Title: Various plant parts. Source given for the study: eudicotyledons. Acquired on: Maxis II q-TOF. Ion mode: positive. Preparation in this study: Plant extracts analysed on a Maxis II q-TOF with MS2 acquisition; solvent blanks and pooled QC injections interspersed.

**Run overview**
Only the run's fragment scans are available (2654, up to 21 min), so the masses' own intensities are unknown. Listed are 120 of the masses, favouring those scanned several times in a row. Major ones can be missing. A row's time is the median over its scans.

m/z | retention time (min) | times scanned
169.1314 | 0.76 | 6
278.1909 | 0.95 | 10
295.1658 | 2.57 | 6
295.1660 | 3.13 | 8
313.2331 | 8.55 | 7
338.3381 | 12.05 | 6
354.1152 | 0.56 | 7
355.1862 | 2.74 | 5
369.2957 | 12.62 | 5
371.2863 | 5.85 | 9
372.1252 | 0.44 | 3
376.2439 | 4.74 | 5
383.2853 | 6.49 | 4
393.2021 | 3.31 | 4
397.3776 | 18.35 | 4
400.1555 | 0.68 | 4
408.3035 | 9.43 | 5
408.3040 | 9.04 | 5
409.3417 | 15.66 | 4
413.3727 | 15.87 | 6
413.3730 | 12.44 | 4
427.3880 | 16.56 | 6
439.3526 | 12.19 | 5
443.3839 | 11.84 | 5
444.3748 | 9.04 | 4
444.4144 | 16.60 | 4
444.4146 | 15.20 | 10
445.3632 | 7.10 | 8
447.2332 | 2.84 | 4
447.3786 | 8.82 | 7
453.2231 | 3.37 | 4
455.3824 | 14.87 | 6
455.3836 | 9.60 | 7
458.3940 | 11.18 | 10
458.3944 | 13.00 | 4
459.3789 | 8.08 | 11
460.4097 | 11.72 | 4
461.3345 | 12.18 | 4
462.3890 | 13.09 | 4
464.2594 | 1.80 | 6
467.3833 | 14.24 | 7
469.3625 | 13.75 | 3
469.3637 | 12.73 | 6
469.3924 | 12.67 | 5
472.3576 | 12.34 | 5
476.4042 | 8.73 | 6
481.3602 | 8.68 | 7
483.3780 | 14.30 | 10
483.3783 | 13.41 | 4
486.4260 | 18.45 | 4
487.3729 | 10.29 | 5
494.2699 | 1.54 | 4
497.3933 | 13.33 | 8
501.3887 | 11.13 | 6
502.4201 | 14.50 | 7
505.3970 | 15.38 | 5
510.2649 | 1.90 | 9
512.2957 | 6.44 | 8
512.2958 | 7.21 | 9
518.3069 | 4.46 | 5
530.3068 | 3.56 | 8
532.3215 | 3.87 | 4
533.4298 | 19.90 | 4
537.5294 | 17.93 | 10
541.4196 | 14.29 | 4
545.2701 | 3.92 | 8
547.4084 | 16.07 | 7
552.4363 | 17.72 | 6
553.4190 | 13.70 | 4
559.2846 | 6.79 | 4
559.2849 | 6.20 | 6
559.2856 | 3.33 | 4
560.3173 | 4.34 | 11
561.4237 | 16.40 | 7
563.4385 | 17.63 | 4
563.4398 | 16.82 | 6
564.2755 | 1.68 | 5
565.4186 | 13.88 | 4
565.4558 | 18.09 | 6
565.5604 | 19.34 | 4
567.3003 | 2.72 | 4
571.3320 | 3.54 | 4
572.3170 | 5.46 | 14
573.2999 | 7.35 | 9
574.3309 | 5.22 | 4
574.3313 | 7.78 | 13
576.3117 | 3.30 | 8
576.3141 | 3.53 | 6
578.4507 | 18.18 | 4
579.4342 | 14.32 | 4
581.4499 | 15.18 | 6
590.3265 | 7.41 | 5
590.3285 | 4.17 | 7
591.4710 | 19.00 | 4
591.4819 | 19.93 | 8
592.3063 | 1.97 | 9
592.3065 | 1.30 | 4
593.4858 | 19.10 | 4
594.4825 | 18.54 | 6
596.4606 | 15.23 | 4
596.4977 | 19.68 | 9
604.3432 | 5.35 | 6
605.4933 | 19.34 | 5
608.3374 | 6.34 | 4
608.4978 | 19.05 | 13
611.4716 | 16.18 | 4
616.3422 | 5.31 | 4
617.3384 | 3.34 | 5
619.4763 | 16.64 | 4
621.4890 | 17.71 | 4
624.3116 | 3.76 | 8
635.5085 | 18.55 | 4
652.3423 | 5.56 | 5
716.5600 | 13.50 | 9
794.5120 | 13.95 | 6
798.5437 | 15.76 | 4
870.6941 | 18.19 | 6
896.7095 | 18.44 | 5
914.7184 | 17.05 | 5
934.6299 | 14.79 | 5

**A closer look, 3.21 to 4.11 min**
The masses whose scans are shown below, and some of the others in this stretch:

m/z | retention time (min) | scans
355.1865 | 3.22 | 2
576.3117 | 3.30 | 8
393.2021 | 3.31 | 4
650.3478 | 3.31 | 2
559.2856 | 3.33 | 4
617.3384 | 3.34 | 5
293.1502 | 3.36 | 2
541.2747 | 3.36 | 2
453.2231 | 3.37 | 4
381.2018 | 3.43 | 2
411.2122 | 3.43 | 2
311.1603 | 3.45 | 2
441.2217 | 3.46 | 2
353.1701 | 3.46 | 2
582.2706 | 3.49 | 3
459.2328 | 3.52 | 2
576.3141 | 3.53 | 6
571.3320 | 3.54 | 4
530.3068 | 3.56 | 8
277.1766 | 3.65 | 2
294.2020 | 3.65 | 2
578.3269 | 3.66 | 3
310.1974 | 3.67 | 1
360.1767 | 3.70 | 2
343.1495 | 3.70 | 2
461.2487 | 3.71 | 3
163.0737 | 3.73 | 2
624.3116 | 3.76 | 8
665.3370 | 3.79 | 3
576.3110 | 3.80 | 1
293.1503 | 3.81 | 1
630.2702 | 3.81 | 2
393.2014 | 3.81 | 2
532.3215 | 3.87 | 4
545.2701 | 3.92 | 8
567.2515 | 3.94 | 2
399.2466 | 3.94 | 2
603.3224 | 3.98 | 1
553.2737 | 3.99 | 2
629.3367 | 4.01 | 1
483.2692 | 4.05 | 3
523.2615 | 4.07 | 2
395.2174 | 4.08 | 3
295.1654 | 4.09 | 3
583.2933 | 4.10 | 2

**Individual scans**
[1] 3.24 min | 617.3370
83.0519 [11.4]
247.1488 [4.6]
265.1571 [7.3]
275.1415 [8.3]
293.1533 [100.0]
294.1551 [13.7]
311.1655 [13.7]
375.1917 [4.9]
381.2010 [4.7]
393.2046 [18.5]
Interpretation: Ion formula probably C33H49N2O9+. This ion alone may not settle the call.
Assigned peaks:
- 375.1917: C20H27N2O5+
- 311.1655: C20H23O3+
- 293.1533: C20H21O2+
- 247.1488: C19H19+

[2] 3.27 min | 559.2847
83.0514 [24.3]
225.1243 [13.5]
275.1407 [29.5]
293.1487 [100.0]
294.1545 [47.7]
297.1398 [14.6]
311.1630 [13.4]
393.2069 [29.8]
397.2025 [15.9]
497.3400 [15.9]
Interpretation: Ion formula probably C31H43O9+. A better scan would help confirm this. Some main peaks are unassigned, so the spectrum may be mixed.

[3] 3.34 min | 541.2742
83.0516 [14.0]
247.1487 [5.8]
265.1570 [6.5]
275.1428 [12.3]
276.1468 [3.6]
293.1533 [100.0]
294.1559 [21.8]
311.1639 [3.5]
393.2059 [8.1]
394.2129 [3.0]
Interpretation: Ion formula probably C31H41O8+.
Assigned peaks:
- 393.2059: C25H29O4+
- 293.1533: C20H21O2+
- 275.1428: C20H19O+
- 265.1570: C19H21O+
- 247.1487: C19H19+
Ranked candidates:
- CC=C(C)C(=O)OCC1(C)C2C3C=C(COC(C)=O)CC4(O)C(=O)C(C)=CC4C3(O)C(C)CC21OC(=O)C(C)C as [M+H-H2O]+ (9%)
- CC=C(C)C(=O)OC12CC(C)C3(O)C(C=C(COC(C)=O)CC4(O)C(=O)C(C)=CC43)C1C2(C)COC(=O)C(C)C as [M+H-H2O]+ (6%)
- CC=C(C)C(=O)OCC1(C)C2C3C=C(COC(C)=O)C=C4C(=O)C(C)=CC4C3(O)C(C)CC21OC(=O)C(C)C as [M+H]+ (in silico) (4%)
- not listed (81%)

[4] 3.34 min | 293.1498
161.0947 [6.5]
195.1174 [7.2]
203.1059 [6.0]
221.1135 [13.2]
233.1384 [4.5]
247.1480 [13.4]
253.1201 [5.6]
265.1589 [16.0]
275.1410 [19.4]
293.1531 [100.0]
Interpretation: Ion formula probably C20H21O2+. Possibly formed in the source.
Assigned peaks:
- 293.1531: C20H21O2+ (precursor)
- 275.1410: C20H19O+ (H2O lost)
- 265.1589: C19H21O+ (CO lost)
- 253.1201: C17H17O2+ (C3H4 lost)
- 247.1480: C19H19+ (CH2O2 lost)
- 203.1059: C13H15O2+ (C7H6 lost)
- 195.1174: C15H15+ (C5H6O2 lost)
- 161.0947: C11H13O+

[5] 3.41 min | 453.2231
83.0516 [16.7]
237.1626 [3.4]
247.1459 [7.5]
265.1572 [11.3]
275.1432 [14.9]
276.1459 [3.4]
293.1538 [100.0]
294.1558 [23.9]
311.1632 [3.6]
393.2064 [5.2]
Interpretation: Ion formula probably C25H34NaO6+. This ion alone may not settle the call.

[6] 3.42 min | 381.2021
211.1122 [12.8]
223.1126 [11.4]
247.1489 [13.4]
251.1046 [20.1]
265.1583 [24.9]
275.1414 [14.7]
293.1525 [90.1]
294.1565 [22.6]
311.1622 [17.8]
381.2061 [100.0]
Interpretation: Reads as calcium adduct ion (CaC18H33N2O4+).

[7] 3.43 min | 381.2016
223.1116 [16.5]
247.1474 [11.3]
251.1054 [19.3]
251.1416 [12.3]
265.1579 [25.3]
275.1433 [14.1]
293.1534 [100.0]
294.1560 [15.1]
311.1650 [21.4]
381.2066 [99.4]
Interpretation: Reads as calcium adduct ion (CaC18H33N2O4+).

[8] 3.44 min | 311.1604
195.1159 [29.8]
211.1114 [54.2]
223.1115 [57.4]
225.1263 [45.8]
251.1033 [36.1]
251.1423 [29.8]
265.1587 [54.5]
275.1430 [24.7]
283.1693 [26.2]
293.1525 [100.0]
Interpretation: Ranked ion formulas (unconfirmed): C20H23O3+ 0.56; C13H28O6P+ 0.35; C18H24NaO3+ 0.09. Assuming C20H23O3+: fragments: 293.1525 C20H21O2+, 283.1693 C19H23O2+, 275.1430 C20H19O+, 265.1587 C19H21O+, 251.1423 C18H19O+, 251.1033 C17H15O2+, 225.1263 C16H17O+, 223.1115 C16H15O+, 211.1114 C15H15O+, 195.1159 C15H15+. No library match.

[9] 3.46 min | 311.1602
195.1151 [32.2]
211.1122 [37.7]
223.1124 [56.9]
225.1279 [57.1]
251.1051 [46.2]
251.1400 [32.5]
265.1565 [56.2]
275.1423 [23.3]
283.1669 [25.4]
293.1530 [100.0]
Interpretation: Mass differences fit CO to 283.1669, CH2O2 to 265.1565, C2H4O2 to 251.1400. Ranked ion formulas (unconfirmed): C18H24NaO3+ 0.13. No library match.

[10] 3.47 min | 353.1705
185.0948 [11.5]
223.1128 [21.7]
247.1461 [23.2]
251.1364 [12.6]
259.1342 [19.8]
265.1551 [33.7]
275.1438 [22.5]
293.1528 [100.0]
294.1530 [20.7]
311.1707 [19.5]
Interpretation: Ion formula probably C22H25O4+. Possibly formed in the source.
Assigned peaks:
- 293.1528: C20H21O2+ (C2H4O2 lost)
- 275.1438: C20H19O+ (C2H6O3 lost)
- 265.1551: C19H21O+ (C3H4O3 lost)
- 259.1342: C16H19O3+ (C6H6O lost)
- 247.1461: C19H19+
- 223.1128: C16H15O+
- 185.0948: C13H13O+

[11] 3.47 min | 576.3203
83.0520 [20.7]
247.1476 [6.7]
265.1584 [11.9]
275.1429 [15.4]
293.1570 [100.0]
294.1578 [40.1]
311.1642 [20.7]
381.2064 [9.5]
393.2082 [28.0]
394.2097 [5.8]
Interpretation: [M+NH4]+ of C31H42O9; a weak lead is CC=C(C)C(=O)OCC1(C)C2C3C=C(COC(C)=O)CC4(O)C(=O)C(C)=CC4C3(O)C(C)CC21OC(=O)C(C)C or something close to it. Class: Prenol lipids.
Assigned peaks:
- 393.2082: C18H33O9+
- 381.2064: C24H29O4+
- 311.1642: C20H23O3+
- 293.1570: C13H25O7+
- 275.1429: C20H19O+
- 265.1584: C19H21O+
- 247.1476: C19H19+
Ranked candidates for C31H42O9 [M+NH4]+:
- CC=C(C)C(=O)OCC1(C)C2C3C=C(COC(C)=O)CC4(O)C(=O)C(C)=CC4C3(O)C(C)CC21OC(=O)C(C)C (18%)
- CC=C(C)C(=O)OC12CC(C)C3(O)C(C=C(COC(C)=O)CC4(O)C(=O)C(C)=CC43)C1C2(C)COC(=O)C(C)C (11%)
- not listed (71%)

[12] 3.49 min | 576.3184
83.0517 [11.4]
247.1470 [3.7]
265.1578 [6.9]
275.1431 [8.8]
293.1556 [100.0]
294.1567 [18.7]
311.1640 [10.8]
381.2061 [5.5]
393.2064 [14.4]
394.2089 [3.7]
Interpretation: Likely formula C31H42O9 ([M+NH4]+, ion C31H46NO9+). Class: Prenol lipids. A better scan would help confirm this.
Assigned peaks:
- 393.2064: C18H33O9+
- 381.2061: C24H29O4+
- 311.1640: C20H23O3+
- 275.1431: C20H19O+
- 265.1578: C19H21O+
Ranked candidates for C31H42O9 [M+NH4]+:
- CC=C(C)C(=O)OCC1(C)C2C3C=C(COC(C)=O)CC4(O)C(=O)C(C)=CC4C3(O)C(C)CC21OC(=O)C(C)C (31%)
- CC=C(C)C(=O)OC12CC(C)C3(O)C(C=C(COC(C)=O)CC4(O)C(=O)C(C)=CC43)C1C2(C)COC(=O)C(C)C (10%)
- not listed (59%)

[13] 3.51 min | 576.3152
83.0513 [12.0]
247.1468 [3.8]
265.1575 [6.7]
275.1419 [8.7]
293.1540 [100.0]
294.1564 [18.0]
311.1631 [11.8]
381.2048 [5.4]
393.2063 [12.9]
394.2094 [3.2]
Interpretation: [M+NH4]+ of C31H42O9; a weak lead is CC=C(C)C(=O)OCC1(C)C2C3C=C(COC(C)=O)CC4(O)C(=O)C(C)=CC4C3(O)C(C)CC21OC(=O)C(C)C or something close to it. Class: Prenol lipids.
Assigned peaks:
- 381.2048: C24H29O4+
- 311.1631: C20H23O3+
- 293.1540: C20H21O2+
- 275.1419: C20H19O+
- 265.1575: C19H21O+
Ranked candidates for C31H42O9 [M+NH4]+:
- CC=C(C)C(=O)OCC1(C)C2C3C=C(COC(C)=O)CC4(O)C(=O)C(C)=CC4C3(O)C(C)CC21OC(=O)C(C)C (18%)
- CC=C(C)C(=O)OC12CC(C)C3(O)C(C=C(COC(C)=O)CC4(O)C(=O)C(C)=CC43)C1C2(C)COC(=O)C(C)C (11%)
- not listed (71%)

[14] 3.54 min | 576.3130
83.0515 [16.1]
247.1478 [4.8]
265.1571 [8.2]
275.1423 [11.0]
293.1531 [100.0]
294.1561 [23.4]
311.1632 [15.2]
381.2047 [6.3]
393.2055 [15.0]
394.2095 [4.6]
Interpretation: [M+NH4]+ of C31H42O9; a weak lead is CC=C(C)C(=O)OCC1(C)C2C3C=C(COC(C)=O)CC4(O)C(=O)C(C)=CC4C3(O)C(C)CC21OC(=O)C(C)C or something close to it. Class: Prenol lipids.
Assigned peaks:
- 381.2047: C24H29O4+
- 311.1632: C20H23O3+
- 293.1531: C20H21O2+
- 275.1423: C20H19O+
- 265.1571: C19H21O+
- 247.1478: C19H19+
Ranked candidates for C31H42O9 [M+NH4]+:
- CC=C(C)C(=O)OCC1(C)C2C3C=C(COC(C)=O)CC4(O)C(=O)C(C)=CC4C3(O)C(C)CC21OC(=O)C(C)C (18%)
- CC=C(C)C(=O)OC12CC(C)C3(O)C(C=C(COC(C)=O)CC4(O)C(=O)C(C)=CC43)C1C2(C)COC(=O)C(C)C (11%)
- not listed (71%)

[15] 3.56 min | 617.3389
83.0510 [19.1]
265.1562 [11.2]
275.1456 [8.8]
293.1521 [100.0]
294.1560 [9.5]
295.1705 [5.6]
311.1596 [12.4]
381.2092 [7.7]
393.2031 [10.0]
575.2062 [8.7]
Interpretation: Ion formula probably C33H49N2O9+. This ion alone may not settle the call.
Assigned peaks:
- 311.1596: C15H23N2O5+
- 295.1705: C20H23O2+

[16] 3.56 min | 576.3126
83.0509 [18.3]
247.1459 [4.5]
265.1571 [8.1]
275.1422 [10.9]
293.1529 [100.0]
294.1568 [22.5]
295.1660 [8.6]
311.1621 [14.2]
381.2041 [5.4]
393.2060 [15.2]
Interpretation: [M+NH4]+ of C31H42O9; a weak lead is CC=C(C)C(=O)OCC1(C)C2C3C=C(COC(C)=O)CC4(O)C(=O)C(C)=CC4C3(O)C(C)CC21OC(=O)C(C)C or something close to it. Class: Prenol lipids.
Assigned peaks:
- 381.2041: C24H29O4+
- 311.1621: C20H23O3+
- 295.1660: C20H23O2+
- 293.1529: C20H21O2+
- 275.1422: C20H19O+
- 265.1571: C19H21O+
- 247.1459: C19H19+
Ranked candidates for C31H42O9 [M+NH4]+:
- CC=C(C)C(=O)OCC1(C)C2C3C=C(COC(C)=O)CC4(O)C(=O)C(C)=CC4C3(O)C(C)CC21OC(=O)C(C)C (18%)
- CC=C(C)C(=O)OC12CC(C)C3(O)C(C=C(COC(C)=O)CC4(O)C(=O)C(C)=CC43)C1C2(C)COC(=O)C(C)C (11%)
- not listed (71%)

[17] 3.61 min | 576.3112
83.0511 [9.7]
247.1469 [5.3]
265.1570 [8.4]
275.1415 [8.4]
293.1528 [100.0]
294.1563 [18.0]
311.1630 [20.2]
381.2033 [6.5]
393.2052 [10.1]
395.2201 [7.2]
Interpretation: [M+NH4]+ of C31H42O9; a weak lead is CC=C(C)C(=O)OCC1(C)C2C3C=C(COC(C)=O)CC4(O)C(=O)C(C)=CC4C3(O)C(C)CC21OC(=O)C(C)C or something close to it. Class: Prenol lipids.
Assigned peaks:
- 395.2201: C25H31O4+
- 381.2033: C24H29O4+
- 311.1630: C20H23O3+
- 293.1528: C20H21O2+
- 275.1415: C20H19O+
- 265.1570: C19H21O+
- 247.1469: C19H19+
Ranked candidates for C31H42O9 [M+NH4]+:
- CC=C(C)C(=O)OCC1(C)C2C3C=C(COC(C)=O)CC4(O)C(=O)C(C)=CC4C3(O)C(C)CC21OC(=O)C(C)C (18%)
- CC=C(C)C(=O)OC12CC(C)C3(O)C(C=C(COC(C)=O)CC4(O)C(=O)C(C)=CC43)C1C2(C)COC(=O)C(C)C (11%)
- not listed (71%)

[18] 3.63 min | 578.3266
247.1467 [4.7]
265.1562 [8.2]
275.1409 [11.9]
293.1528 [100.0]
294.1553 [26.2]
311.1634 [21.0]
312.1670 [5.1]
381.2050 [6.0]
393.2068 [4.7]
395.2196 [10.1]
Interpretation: Ranked ion formulas (unconfirmed): C31H49NO7P+ 0.14. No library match.

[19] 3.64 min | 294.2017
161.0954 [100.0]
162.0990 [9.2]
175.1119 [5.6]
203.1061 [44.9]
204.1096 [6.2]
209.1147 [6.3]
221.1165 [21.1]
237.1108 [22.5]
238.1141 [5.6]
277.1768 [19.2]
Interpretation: Mass differences fit NH3 to 277.1768. No confident formula. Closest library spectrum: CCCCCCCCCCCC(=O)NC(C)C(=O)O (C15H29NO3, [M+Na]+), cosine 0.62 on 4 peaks; too weak to name it.

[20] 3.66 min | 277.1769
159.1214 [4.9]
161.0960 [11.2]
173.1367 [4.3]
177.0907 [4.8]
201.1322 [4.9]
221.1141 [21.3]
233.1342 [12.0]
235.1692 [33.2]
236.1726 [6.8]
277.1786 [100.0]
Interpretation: Composition C17H25O3+; not identified further. A better scan would help confirm this.

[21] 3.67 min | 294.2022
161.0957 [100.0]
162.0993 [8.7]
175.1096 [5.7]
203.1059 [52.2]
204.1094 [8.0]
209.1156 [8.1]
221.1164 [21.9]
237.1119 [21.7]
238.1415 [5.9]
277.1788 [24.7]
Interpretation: Likely formula C17H24O3 ([M+NH4]+, ion C17H28NO3+).
Assigned peaks:
- 277.1788: C17H25O3+ (NH3 lost)
- 238.1415: C13H20NO3+ (C4H8 lost)
- 221.1164: C13H17O3+ (C4H11N lost)
- 209.1156: C12H17O3+ (C5H11N lost)
- 175.1096: C12H15O+
- 161.0957: C11H13O+

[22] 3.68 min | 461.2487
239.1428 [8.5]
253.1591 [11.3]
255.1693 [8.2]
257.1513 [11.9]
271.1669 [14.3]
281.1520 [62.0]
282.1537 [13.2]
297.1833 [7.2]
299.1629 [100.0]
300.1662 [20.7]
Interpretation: Ranked ion formulas (unconfirmed): C21H37N2O9+ 0.12. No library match.

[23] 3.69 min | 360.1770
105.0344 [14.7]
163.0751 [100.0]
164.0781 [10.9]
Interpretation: Tentatively Di(propylene glycol) dibenzoate, CC(COCC(C)OC(=O)c1ccccc1)OC(=O)c1ccccc1 (C20H22O5, [M+NH4]+). Class: Benzene and substituted derivatives.
Assigned peaks:
- 163.0751: C10H11O2+
- 105.0344: C7H5O+
Ranked candidates for C20H22O5 [M+NH4]+:
- Di(propylene glycol) dibenzoate, CC(COCC(C)OC(=O)c1ccccc1)OC(=O)c1ccccc1 (63%)
- 2-(2-benzoyloxypropoxy)propyl benzoate, CC(COC(=O)c1ccccc1)OCC(C)OC(=O)c1ccccc1 (14%)
- 2-(1-benzoyloxypropan-2-yloxy)propyl benzoate, CC(COC(=O)c1ccccc1)OC(C)COC(=O)c1ccccc1 (6%)
- 3-(3-benzoyloxypropoxy)propyl benzoate, O=C(OCCCOCCCOC(=O)c1ccccc1)c1ccccc1 (4%)
- not listed (13%)

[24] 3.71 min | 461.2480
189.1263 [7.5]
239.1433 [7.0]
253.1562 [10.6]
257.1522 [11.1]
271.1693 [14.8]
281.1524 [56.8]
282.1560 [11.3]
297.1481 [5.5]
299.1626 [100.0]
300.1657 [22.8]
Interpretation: Ranked ion formulas (unconfirmed): C21H37N2O9+ 0.11. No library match.

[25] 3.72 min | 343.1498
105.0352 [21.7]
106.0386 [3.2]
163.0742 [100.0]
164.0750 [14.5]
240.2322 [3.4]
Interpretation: Elutes with scan 23, and together they fit one molecule, C20H22O5, as [M+NH4]+ there and [M+H]+ here. Tentatively Di(propylene glycol) dibenzoate, CC(COCC(C)OC(=O)c1ccccc1)OC(=O)c1ccccc1 (C20H22O5, [M+H]+). Class: Benzene and substituted derivatives.
Assigned peaks:
- 163.0742: C10H11O2+
- 105.0352: C7H5O+
Ranked candidates for C20H22O5 [M+H]+:
- Di(propylene glycol) dibenzoate, CC(COCC(C)OC(=O)c1ccccc1)OC(=O)c1ccccc1 (61%)
- 2-(2-benzoyloxypropoxy)propyl benzoate, CC(COC(=O)c1ccccc1)OCC(C)OC(=O)c1ccccc1 (11%)
- 3-(3-benzoyloxypropoxy)propyl benzoate, O=C(OCCCOCCCOC(=O)c1ccccc1)c1ccccc1 (10%)
- 2-(1-benzoyloxypropan-2-yloxy)propyl benzoate, CC(COC(=O)c1ccccc1)OC(C)COC(=O)c1ccccc1 (9%)
- not listed (9%)

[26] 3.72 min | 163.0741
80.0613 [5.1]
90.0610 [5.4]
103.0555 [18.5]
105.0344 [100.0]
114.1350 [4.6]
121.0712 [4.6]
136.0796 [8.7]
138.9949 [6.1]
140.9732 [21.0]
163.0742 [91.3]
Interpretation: Composition C10H11O2+; not identified further. A better scan would help confirm this.
Assigned peaks:
- 163.0742: C10H11O2+ (precursor)
- 105.0344: C7H5O+ (C3H6O lost)
- 103.0555: C8H7+ (C2H4O2 lost)
Ranked candidates for C10H10O2 [M+H]+:
- Benzoylacetone, CC(=O)CC(=O)c1ccccc1 (44%)
- Allyl benzoate, C=CCOC(=O)c1ccccc1 (9%)
- not listed (47%)

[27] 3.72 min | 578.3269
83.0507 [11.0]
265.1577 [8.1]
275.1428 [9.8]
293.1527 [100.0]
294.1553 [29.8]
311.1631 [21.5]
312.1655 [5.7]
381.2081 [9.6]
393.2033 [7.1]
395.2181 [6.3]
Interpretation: Small ions: 83.0507 C5H7O+. Ranked ion formulas (unconfirmed): C31H49NO7P+ 0.16. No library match.

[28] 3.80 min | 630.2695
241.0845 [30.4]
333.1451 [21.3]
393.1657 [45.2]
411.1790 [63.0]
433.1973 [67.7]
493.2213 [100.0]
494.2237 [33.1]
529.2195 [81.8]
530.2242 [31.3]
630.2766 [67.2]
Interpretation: Ranked ion formulas (unconfirmed): C36H40NO9+ 0.16; C24H44N3O16+ 0.10. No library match.

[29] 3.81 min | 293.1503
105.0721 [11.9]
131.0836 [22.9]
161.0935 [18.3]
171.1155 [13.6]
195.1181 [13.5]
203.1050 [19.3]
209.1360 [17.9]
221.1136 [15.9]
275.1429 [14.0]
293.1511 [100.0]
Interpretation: No confident formula. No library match.

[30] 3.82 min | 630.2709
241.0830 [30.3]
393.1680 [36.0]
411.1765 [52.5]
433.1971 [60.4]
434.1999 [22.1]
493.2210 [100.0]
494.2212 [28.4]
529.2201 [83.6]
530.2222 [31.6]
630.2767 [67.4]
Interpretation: Ranked ion formulas (unconfirmed): C36H40NO9+ 0.14; C24H44N3O16+ 0.10. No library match.

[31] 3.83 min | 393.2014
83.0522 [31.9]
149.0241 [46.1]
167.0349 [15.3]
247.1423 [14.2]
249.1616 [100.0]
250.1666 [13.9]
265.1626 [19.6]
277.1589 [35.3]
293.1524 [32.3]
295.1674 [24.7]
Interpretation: Mass differences fit C6H10O4 to 247.1423. No confident formula. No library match.

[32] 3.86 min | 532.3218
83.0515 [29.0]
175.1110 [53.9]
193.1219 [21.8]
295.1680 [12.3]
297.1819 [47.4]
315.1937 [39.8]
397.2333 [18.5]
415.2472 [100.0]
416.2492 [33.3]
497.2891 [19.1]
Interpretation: Ranked ion formulas (unconfirmed): C25H46N3O9+ 0.16. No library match.

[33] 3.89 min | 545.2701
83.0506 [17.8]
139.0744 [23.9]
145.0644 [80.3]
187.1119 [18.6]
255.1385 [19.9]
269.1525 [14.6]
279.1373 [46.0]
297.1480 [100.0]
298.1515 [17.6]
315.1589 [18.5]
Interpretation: Small ions: 83.0506 C5H7O+. No confident formula. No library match.

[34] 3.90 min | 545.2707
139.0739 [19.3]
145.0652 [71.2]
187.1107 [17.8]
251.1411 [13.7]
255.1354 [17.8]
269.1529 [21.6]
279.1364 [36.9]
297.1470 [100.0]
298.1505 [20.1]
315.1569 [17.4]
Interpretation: Ranked ion formulas (unconfirmed): C28H42NaO9+ 0.14. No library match.

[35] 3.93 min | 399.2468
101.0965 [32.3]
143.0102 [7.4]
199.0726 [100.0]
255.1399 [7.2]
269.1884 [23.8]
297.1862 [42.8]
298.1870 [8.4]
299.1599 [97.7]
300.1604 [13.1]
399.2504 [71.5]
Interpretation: [M+H]+ of C18H39O7P; probably Tri(butoxyethyl)phosphate, CCCCOCCOP(=O)(OCCOCCCC)OCCOCCCC or a near isomer. Class: Organic phosphoric acids and derivatives.
Assigned peaks:
- 399.2504: C18H40O7P+ (precursor)
- 299.1599: C12H28O6P+
- 269.1884: C12H30O4P+
- 143.0102: C2H8O5P+
- 101.0965: C6H13O+
Ranked candidates for C18H39O7P [M+H]+:
- Tri(butoxyethyl)phosphate, CCCCOCCOP(=O)(OCCOCCCC)OCCOCCCC (45%)
- not listed (55%)

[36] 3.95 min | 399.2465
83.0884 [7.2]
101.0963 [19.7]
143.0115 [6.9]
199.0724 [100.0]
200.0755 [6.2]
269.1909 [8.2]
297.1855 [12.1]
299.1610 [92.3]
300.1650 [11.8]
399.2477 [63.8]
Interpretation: Tentatively Tri(butoxyethyl)phosphate, CCCCOCCOP(=O)(OCCOCCCC)OCCOCCCC (C18H39O7P, [M+H]+). Class: Organic phosphoric acids and derivatives.
Assigned peaks:
- 399.2477: C18H40O7P+ (precursor)
- 299.1610: C12H28O6P+
- 199.0724: C6H16O5P+
- 101.0963: C6H13O+
Ranked candidates for C18H39O7P [M+H]+:
- Tri(butoxyethyl)phosphate, CCCCOCCOP(=O)(OCCOCCCC)OCCOCCCC (60%)
- not listed (40%)

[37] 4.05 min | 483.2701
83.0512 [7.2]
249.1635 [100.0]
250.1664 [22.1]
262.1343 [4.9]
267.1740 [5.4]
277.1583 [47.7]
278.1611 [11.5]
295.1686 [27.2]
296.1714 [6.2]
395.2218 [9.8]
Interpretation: Ranked ion formulas (unconfirmed): C22H44O9P+ 0.24. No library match.

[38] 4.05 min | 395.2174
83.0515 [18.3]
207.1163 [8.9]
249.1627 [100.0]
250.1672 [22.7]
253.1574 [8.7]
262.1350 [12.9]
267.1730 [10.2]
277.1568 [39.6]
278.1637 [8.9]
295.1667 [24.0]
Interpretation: Ranked ion formulas (unconfirmed): C20H31N2O6+ 0.09. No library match.

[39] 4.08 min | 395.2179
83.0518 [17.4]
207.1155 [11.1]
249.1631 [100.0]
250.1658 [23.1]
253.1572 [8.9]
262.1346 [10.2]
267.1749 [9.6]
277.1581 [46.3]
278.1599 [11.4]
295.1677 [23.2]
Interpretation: No confident formula. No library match.

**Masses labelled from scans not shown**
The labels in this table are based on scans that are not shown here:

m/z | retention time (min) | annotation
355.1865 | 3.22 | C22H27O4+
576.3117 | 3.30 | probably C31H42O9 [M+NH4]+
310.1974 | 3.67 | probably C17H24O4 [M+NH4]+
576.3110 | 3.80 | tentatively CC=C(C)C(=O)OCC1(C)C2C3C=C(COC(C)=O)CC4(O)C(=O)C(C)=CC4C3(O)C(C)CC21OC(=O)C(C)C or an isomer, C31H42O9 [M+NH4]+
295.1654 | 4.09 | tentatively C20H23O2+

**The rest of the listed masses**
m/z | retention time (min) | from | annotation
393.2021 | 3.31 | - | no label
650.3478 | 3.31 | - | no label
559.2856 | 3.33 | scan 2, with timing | probably [M+H]+ of the molecule that gives 576.3117 (C31H42O9)
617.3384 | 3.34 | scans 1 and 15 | tentatively C33H49N2O9+
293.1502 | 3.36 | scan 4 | tentatively C20H21O2+
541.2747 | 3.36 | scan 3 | tentatively C31H41O8+
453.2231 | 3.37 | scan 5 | tentatively C25H34NaO6+
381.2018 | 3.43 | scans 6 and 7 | probably a calcium adduct ion
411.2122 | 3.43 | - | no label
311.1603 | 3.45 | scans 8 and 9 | no label
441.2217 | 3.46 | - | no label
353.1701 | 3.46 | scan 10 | tentatively C22H25O4+
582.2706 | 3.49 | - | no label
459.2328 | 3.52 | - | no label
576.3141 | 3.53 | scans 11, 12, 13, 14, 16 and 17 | tentatively CC=C(C)C(=O)OCC1(C)C2C3C=C(COC(C)=O)CC4(O)C(=O)C(C)=CC4C3(O)C(C)CC21OC(=O)C(C)C or an isomer, C31H42O9 [M+NH4]+
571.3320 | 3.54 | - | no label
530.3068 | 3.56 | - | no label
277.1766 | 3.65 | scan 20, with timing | probably [M+H]+ of the molecule that gives 294.2020 (C17H24O3)
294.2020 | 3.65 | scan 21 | probably C17H24O3 [M+NH4]+
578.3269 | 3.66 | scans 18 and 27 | no label
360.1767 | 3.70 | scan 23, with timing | probably [M+NH4]+ of the molecule that gives 343.1495 (tentatively Di(propylene glycol) dibenzoate), usually a lab contaminant
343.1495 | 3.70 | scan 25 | tentatively Di(propylene glycol) dibenzoate, C20H22O5 [M+H]+, usually a lab contaminant
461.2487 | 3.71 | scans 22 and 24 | no label
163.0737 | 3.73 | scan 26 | probably C10H11O2+
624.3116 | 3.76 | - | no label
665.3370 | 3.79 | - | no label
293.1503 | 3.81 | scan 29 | no label
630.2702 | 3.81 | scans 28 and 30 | no label
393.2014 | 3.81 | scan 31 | no label
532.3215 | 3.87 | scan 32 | no label
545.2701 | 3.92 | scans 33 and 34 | no label
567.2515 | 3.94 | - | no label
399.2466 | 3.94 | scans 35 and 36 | likely Tri(butoxyethyl)phosphate or an isomer, C18H39O7P [M+H]+, usually a lab contaminant
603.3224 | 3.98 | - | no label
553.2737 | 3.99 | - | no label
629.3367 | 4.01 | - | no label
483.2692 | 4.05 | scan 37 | no label
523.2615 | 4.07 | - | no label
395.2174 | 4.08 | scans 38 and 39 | no label
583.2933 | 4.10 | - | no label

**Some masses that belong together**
- At 3.30 min, 2 masses probably come from one molecule, C31H42O9: 576.3117 [M+NH4]+ and 559.2856 [M+H]+.
- At 3.65 min, 2 masses probably come from one molecule, C17H24O3: 294.2020 [M+NH4]+ and 277.1766 [M+H]+.
- At 3.70 min, 2 masses probably come from one molecule, tentatively Di(propylene glycol) dibenzoate (C20H22O5), usually a lab contaminant: 343.1495 [M+H]+ and 360.1767 [M+NH4]+.